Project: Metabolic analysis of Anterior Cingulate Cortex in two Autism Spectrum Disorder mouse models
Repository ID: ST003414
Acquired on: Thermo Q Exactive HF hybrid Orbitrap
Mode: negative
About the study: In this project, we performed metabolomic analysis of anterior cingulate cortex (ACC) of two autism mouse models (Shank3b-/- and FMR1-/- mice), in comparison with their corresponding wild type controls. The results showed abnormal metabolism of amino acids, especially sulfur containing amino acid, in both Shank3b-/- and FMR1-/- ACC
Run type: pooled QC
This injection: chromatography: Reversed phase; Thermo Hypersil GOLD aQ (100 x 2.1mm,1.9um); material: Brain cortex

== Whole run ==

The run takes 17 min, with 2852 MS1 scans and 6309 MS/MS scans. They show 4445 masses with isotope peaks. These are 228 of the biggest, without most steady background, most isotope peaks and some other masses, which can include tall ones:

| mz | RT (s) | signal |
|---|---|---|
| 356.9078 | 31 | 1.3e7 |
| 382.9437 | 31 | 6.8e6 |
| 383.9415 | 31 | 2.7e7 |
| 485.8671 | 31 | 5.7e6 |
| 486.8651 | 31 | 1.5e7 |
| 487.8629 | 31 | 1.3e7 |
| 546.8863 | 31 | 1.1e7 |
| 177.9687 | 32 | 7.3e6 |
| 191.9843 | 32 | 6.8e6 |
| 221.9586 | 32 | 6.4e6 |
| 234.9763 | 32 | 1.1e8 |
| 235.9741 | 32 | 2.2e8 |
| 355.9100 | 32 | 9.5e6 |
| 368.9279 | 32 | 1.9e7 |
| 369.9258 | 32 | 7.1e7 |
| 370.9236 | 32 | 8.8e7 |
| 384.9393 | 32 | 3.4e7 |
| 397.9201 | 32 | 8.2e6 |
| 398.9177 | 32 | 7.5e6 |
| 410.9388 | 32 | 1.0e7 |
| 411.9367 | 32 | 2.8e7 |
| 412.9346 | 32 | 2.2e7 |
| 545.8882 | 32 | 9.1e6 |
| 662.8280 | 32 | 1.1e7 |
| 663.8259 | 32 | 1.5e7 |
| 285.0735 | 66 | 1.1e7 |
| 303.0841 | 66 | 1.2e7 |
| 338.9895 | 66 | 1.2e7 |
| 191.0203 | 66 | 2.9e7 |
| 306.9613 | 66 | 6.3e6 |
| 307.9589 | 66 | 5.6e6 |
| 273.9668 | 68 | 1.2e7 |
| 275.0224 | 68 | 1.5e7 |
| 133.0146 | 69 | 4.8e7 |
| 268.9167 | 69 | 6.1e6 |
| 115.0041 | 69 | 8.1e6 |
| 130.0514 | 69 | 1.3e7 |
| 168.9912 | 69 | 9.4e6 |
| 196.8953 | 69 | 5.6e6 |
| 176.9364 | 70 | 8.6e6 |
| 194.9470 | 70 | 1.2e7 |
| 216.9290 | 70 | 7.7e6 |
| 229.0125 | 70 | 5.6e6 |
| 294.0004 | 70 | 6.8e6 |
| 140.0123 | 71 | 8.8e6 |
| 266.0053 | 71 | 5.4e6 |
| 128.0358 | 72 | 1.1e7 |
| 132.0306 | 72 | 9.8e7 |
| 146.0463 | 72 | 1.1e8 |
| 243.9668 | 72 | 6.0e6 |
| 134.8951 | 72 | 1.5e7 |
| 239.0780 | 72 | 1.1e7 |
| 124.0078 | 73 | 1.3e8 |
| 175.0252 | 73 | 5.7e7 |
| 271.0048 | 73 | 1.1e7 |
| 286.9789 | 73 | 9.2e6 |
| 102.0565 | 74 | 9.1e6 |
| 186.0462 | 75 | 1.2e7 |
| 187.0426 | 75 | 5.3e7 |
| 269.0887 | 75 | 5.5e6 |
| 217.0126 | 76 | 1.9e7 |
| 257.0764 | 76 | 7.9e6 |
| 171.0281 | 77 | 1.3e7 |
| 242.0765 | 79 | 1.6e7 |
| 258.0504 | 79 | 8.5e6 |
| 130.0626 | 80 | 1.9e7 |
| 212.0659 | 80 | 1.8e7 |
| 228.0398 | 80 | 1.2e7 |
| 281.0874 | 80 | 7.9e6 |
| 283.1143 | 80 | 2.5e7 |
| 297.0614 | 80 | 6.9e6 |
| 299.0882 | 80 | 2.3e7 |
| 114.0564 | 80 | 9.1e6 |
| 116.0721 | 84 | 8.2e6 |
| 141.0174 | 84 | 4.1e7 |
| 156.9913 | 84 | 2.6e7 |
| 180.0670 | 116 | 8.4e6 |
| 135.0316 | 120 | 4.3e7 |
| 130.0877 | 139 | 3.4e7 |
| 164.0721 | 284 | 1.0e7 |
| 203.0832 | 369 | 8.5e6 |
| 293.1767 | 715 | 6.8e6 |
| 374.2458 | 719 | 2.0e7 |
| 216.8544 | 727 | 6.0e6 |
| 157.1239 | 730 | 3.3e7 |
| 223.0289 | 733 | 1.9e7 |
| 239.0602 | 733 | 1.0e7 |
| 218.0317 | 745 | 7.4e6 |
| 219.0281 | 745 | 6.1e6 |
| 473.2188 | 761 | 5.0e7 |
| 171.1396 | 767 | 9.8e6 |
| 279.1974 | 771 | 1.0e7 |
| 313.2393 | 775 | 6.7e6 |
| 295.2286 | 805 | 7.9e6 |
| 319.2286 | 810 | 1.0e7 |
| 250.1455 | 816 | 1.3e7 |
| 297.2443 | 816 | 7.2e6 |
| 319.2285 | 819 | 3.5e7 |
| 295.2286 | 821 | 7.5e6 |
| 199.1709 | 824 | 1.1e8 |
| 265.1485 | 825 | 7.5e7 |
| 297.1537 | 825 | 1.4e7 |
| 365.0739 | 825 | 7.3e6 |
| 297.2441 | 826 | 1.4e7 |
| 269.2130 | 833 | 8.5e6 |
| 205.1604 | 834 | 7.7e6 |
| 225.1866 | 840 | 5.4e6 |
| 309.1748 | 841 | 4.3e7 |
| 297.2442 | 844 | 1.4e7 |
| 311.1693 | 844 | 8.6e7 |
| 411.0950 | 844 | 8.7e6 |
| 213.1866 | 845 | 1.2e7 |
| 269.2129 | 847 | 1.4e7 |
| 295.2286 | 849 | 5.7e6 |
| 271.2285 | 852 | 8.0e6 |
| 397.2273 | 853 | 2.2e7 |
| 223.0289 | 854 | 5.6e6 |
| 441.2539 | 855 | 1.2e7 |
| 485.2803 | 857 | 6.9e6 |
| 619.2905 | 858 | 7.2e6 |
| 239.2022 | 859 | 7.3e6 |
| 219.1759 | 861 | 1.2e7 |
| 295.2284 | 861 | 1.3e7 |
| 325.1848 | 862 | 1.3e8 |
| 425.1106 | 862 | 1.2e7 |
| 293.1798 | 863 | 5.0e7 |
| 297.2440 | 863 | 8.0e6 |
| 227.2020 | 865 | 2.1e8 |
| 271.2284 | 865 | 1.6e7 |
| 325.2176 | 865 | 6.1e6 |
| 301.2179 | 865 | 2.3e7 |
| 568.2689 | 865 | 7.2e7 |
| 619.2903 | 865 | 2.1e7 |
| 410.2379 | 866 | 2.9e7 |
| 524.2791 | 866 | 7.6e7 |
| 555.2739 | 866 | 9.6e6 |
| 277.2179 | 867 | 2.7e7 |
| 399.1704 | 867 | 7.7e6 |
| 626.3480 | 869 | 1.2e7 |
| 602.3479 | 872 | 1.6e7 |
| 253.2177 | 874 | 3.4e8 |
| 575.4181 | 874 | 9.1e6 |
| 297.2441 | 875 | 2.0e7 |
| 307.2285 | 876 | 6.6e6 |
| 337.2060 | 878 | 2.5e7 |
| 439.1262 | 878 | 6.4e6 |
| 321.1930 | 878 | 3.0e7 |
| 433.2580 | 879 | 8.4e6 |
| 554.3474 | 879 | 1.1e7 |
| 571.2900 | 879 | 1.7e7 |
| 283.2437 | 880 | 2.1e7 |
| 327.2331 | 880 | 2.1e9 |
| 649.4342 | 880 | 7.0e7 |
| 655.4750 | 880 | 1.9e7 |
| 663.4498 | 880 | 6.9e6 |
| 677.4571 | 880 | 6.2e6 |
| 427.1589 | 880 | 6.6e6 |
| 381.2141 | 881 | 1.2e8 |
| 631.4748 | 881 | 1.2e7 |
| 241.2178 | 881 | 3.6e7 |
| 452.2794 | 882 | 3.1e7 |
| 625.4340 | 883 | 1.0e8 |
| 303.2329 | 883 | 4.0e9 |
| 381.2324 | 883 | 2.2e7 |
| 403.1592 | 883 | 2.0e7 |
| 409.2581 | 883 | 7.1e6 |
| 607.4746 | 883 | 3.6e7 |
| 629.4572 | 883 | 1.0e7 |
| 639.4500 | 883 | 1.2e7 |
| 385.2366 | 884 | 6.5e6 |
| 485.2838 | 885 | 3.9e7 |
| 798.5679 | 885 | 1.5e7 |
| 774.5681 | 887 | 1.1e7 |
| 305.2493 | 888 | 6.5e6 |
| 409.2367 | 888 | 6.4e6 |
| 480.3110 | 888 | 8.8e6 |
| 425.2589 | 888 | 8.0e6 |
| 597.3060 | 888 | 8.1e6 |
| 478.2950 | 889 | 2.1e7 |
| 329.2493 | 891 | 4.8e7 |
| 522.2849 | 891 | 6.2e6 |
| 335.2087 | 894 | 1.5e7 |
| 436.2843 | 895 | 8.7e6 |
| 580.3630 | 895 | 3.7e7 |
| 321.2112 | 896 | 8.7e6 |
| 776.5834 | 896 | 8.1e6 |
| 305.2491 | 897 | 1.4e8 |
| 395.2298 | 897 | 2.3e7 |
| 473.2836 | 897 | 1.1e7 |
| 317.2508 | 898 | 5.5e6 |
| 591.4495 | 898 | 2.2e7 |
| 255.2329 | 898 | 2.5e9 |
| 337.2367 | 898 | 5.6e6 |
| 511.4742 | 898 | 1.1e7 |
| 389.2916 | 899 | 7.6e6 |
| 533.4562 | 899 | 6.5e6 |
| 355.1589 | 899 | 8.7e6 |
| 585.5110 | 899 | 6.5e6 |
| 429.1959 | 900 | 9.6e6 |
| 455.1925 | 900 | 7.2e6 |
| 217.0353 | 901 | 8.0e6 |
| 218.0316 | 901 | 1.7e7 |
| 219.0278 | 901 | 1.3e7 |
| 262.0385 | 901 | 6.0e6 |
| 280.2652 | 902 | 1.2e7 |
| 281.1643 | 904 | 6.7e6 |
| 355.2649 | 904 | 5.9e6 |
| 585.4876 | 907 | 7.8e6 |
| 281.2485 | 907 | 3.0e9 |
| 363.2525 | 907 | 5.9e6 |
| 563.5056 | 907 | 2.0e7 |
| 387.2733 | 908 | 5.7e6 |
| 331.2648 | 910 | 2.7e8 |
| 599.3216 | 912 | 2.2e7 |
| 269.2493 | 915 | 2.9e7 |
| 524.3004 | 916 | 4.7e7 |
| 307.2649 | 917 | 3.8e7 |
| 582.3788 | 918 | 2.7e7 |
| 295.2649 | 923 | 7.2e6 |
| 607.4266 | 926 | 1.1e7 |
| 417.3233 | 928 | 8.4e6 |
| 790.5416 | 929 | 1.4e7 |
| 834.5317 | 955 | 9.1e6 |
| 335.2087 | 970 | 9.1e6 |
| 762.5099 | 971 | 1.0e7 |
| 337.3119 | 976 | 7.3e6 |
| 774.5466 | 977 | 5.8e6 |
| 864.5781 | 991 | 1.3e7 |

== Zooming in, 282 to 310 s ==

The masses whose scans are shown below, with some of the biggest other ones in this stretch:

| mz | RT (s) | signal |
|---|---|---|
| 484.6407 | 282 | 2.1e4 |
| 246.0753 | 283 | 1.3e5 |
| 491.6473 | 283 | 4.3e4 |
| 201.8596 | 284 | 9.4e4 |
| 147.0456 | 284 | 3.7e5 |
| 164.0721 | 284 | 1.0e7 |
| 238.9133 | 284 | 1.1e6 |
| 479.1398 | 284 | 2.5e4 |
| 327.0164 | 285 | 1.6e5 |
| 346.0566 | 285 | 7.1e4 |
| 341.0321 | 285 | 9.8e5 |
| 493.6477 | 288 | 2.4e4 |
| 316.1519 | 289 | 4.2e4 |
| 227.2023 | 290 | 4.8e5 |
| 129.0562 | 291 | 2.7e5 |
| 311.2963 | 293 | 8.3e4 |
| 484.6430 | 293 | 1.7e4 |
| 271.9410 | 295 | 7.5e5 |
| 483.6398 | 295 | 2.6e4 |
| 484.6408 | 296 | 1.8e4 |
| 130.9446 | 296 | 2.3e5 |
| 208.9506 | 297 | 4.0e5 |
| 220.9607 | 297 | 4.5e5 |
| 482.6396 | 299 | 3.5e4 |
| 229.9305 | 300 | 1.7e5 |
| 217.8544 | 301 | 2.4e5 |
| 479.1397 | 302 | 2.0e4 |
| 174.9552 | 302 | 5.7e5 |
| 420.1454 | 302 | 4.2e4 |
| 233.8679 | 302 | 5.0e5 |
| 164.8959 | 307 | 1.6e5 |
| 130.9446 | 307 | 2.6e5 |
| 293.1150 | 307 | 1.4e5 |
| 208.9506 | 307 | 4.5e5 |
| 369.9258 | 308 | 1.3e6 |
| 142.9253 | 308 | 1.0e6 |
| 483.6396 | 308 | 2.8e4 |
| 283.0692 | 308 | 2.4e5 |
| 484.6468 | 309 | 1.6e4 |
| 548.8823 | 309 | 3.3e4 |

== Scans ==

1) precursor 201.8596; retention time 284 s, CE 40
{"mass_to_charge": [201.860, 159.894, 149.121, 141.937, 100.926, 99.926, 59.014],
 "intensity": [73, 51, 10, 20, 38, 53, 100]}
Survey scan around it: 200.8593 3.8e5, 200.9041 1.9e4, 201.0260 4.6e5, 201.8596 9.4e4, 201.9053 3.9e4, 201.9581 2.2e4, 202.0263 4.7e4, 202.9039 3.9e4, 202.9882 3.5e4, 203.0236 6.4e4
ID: Reads as inorganic or metal-containing ion. The spectrum may be mixed.

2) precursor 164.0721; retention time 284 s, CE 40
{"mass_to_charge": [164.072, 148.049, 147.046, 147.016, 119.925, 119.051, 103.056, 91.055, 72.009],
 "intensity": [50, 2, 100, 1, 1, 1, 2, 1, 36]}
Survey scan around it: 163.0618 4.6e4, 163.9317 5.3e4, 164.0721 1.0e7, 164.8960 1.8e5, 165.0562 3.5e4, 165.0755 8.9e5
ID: Ion formula C9H10NO2-; adduct and structure open. Class: Carboxylic acids and derivatives.
Peak assignments:
164.072 C9H10NO2- (precursor)
147.046 C9H7O2- loss of NH3
72.009 C2H2NO2- loss of C7H8

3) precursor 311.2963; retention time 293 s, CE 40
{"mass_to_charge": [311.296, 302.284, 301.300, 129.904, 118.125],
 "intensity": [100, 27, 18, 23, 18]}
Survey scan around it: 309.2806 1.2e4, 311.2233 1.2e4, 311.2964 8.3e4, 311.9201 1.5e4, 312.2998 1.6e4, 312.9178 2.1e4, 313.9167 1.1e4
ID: Ion formula C20H39O2-; adduct and structure open.

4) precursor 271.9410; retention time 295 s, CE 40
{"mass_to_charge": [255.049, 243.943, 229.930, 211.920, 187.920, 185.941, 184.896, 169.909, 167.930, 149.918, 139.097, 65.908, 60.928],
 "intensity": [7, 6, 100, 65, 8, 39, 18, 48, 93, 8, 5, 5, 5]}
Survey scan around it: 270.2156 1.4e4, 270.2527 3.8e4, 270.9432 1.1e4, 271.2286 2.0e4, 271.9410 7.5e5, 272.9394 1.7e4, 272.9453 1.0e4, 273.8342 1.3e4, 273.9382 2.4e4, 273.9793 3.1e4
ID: Reads as inorganic or metal-containing ion.

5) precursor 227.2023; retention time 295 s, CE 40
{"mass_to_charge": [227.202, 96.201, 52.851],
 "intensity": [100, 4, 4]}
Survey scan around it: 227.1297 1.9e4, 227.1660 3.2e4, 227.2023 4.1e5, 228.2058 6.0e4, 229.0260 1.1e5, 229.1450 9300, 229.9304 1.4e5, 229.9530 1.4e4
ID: Best ion formula, uncertain: C14H27O2-. This scan alone may not settle the call.

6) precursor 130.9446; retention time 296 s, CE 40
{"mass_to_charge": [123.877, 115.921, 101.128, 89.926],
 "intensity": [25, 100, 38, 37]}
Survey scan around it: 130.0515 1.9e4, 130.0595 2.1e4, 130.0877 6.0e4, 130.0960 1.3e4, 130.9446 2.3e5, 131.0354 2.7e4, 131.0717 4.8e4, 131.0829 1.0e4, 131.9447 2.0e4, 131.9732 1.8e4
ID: Reads as inorganic or metal-containing ion.

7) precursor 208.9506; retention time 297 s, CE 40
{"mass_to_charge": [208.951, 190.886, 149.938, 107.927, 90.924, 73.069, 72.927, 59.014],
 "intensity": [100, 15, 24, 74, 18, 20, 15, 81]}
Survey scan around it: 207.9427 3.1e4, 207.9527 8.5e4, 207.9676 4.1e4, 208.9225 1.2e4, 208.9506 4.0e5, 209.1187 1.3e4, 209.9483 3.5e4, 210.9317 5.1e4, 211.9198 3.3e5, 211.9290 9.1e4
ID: Reads as inorganic or metal-containing ion.

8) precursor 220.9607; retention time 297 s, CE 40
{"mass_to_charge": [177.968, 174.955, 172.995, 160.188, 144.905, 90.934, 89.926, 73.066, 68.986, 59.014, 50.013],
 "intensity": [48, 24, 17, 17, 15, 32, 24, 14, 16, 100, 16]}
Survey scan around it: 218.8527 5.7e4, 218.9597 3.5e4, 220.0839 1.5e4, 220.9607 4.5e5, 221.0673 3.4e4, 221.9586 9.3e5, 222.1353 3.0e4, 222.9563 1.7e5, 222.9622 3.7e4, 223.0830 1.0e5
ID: Reads as inorganic or metal-containing ion.

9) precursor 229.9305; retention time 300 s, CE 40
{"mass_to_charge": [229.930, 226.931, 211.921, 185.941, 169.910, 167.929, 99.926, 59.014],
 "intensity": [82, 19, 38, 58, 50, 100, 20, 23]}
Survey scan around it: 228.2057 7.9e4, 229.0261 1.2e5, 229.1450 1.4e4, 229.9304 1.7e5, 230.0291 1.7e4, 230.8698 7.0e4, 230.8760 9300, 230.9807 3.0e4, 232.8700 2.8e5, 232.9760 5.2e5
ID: Reads as inorganic or metal-containing ion.

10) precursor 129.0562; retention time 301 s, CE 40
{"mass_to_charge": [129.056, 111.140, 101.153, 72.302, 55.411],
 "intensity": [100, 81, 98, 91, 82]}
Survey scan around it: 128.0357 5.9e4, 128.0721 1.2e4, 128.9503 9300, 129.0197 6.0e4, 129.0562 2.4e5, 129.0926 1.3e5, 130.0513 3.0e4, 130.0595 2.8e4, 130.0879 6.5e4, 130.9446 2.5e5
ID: Ion formula C6H9O3-; adduct and structure open. This scan alone may not settle the call. Much of the strong signal is not assigned to this ion.

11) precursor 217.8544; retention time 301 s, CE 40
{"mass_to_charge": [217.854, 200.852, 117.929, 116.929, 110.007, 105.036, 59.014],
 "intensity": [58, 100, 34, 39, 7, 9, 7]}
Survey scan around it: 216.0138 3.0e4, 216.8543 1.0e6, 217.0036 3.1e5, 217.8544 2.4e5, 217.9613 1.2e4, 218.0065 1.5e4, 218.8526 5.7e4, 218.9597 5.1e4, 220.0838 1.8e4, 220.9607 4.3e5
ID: Reads as inorganic or metal-containing ion.

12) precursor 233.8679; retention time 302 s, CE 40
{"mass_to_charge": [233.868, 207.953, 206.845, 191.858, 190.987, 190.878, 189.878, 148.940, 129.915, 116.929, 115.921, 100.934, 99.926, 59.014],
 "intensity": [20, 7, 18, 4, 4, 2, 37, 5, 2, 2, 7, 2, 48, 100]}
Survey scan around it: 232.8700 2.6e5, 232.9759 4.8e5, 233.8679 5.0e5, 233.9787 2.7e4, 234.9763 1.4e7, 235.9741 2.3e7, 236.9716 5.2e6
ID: Reads as inorganic or metal-containing ion.

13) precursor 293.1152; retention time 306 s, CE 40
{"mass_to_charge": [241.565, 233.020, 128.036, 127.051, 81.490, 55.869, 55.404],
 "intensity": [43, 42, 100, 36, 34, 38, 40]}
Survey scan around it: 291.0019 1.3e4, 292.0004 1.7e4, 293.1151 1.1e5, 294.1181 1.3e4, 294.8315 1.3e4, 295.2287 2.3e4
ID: [M-H]- of C14H18N2O5; a weak lead is Glutamylphenylalanine, NC(CCC(=O)NC(Cc1ccccc1)C(=O)O)C(=O)O or something close to it. Much of the strong signal is not assigned to this ion.

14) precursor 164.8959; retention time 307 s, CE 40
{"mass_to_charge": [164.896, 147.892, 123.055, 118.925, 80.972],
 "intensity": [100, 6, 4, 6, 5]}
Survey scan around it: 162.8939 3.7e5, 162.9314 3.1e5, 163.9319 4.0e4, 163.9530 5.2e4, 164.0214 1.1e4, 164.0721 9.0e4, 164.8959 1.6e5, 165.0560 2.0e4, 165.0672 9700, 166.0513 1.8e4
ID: Reads as inorganic or metal-containing ion.

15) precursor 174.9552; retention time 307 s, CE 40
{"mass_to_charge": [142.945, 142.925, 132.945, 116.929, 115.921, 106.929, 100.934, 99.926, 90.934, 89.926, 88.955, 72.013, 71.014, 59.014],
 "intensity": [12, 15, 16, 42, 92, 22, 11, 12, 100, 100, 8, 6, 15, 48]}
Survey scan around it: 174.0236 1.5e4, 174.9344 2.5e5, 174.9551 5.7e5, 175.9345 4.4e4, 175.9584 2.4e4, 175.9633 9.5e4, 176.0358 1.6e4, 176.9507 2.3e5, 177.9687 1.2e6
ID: Reads as inorganic or metal-containing ion.

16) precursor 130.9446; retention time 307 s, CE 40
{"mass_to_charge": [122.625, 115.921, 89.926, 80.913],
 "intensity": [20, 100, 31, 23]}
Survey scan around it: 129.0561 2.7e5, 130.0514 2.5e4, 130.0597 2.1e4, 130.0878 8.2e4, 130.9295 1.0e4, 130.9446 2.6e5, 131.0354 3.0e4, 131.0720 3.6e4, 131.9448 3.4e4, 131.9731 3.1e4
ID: Reads as inorganic or metal-containing ion. This scan alone may not settle the call.

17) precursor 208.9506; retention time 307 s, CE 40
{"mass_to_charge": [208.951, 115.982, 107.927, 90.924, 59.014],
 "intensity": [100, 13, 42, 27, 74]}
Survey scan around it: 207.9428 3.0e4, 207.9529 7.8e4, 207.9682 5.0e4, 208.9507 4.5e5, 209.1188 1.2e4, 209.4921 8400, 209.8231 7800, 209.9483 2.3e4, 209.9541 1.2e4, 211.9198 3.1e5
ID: Reads as inorganic or metal-containing ion. This scan alone may not settle the call.

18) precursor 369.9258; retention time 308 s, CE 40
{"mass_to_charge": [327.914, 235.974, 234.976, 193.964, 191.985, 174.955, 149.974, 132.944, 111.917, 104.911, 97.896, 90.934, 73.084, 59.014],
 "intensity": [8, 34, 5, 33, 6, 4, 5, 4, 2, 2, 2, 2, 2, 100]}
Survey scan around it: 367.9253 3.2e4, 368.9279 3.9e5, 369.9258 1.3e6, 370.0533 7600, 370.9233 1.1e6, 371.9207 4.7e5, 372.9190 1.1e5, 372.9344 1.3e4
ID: Reads as inorganic or metal-containing ion.

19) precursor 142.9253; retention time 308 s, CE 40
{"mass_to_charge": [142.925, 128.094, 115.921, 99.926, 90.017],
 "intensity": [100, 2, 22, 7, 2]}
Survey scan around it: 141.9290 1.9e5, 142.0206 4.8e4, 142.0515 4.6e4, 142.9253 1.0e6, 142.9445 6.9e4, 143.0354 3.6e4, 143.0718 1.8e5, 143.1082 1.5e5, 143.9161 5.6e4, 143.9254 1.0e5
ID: Best ion formula, uncertain: C3BrN2-. This scan alone may not settle the call.

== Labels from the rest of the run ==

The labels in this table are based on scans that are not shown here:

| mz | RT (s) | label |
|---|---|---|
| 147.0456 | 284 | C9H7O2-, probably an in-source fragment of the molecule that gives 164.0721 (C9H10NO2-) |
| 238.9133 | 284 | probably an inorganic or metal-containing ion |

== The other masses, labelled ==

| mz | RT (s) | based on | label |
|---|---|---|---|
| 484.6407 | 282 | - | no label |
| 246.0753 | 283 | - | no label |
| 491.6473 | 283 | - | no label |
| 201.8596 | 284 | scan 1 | probably an inorganic or metal-containing ion |
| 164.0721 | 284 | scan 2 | C9H10NO2- |
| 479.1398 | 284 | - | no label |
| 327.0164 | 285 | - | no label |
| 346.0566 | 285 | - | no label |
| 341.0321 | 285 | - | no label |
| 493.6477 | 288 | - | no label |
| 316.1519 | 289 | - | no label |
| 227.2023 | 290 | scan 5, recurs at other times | tentatively C14H27O2- (perhaps background, or a peak's tail) |
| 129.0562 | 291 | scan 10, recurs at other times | probably C6H9O3- (the spectrum may be mixed) (perhaps background, or a peak's tail) |
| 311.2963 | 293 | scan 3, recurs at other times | probably C20H39O2- (perhaps background, or a peak's tail) |
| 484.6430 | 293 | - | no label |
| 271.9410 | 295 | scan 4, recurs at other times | probably an inorganic or metal-containing ion (perhaps background, or a peak's tail) |
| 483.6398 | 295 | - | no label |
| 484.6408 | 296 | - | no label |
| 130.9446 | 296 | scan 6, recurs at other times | probably an inorganic or metal-containing ion (perhaps background, or a peak's tail) |
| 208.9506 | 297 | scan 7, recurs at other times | probably an inorganic or metal-containing ion (perhaps background, or a peak's tail) |
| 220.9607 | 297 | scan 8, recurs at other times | probably an inorganic or metal-containing ion (perhaps background, or a peak's tail) |
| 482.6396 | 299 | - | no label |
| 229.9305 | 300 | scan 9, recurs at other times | probably an inorganic or metal-containing ion (perhaps background, or a peak's tail) |
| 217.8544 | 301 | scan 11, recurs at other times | probably an inorganic or metal-containing ion (perhaps background, or a peak's tail) |
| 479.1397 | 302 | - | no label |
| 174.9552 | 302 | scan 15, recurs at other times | probably an inorganic or metal-containing ion (perhaps background, or a peak's tail) |
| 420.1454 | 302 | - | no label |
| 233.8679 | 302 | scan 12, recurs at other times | probably an inorganic or metal-containing ion (perhaps background, or a peak's tail) |
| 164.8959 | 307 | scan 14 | probably an inorganic or metal-containing ion |
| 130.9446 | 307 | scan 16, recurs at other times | probably an inorganic or metal-containing ion (perhaps background, or a peak's tail) |
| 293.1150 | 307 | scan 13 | tentatively Glutamylphenylalanine or an isomer, C14H18N2O5 [M-H]- (the spectrum may be mixed) |
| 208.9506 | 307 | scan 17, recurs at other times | probably an inorganic or metal-containing ion (perhaps background, or a peak's tail) |
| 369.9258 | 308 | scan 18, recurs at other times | probably an inorganic or metal-containing ion (perhaps background, or a peak's tail) |
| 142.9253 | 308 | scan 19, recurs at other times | tentatively C3BrN2- (perhaps background, or a peak's tail) |
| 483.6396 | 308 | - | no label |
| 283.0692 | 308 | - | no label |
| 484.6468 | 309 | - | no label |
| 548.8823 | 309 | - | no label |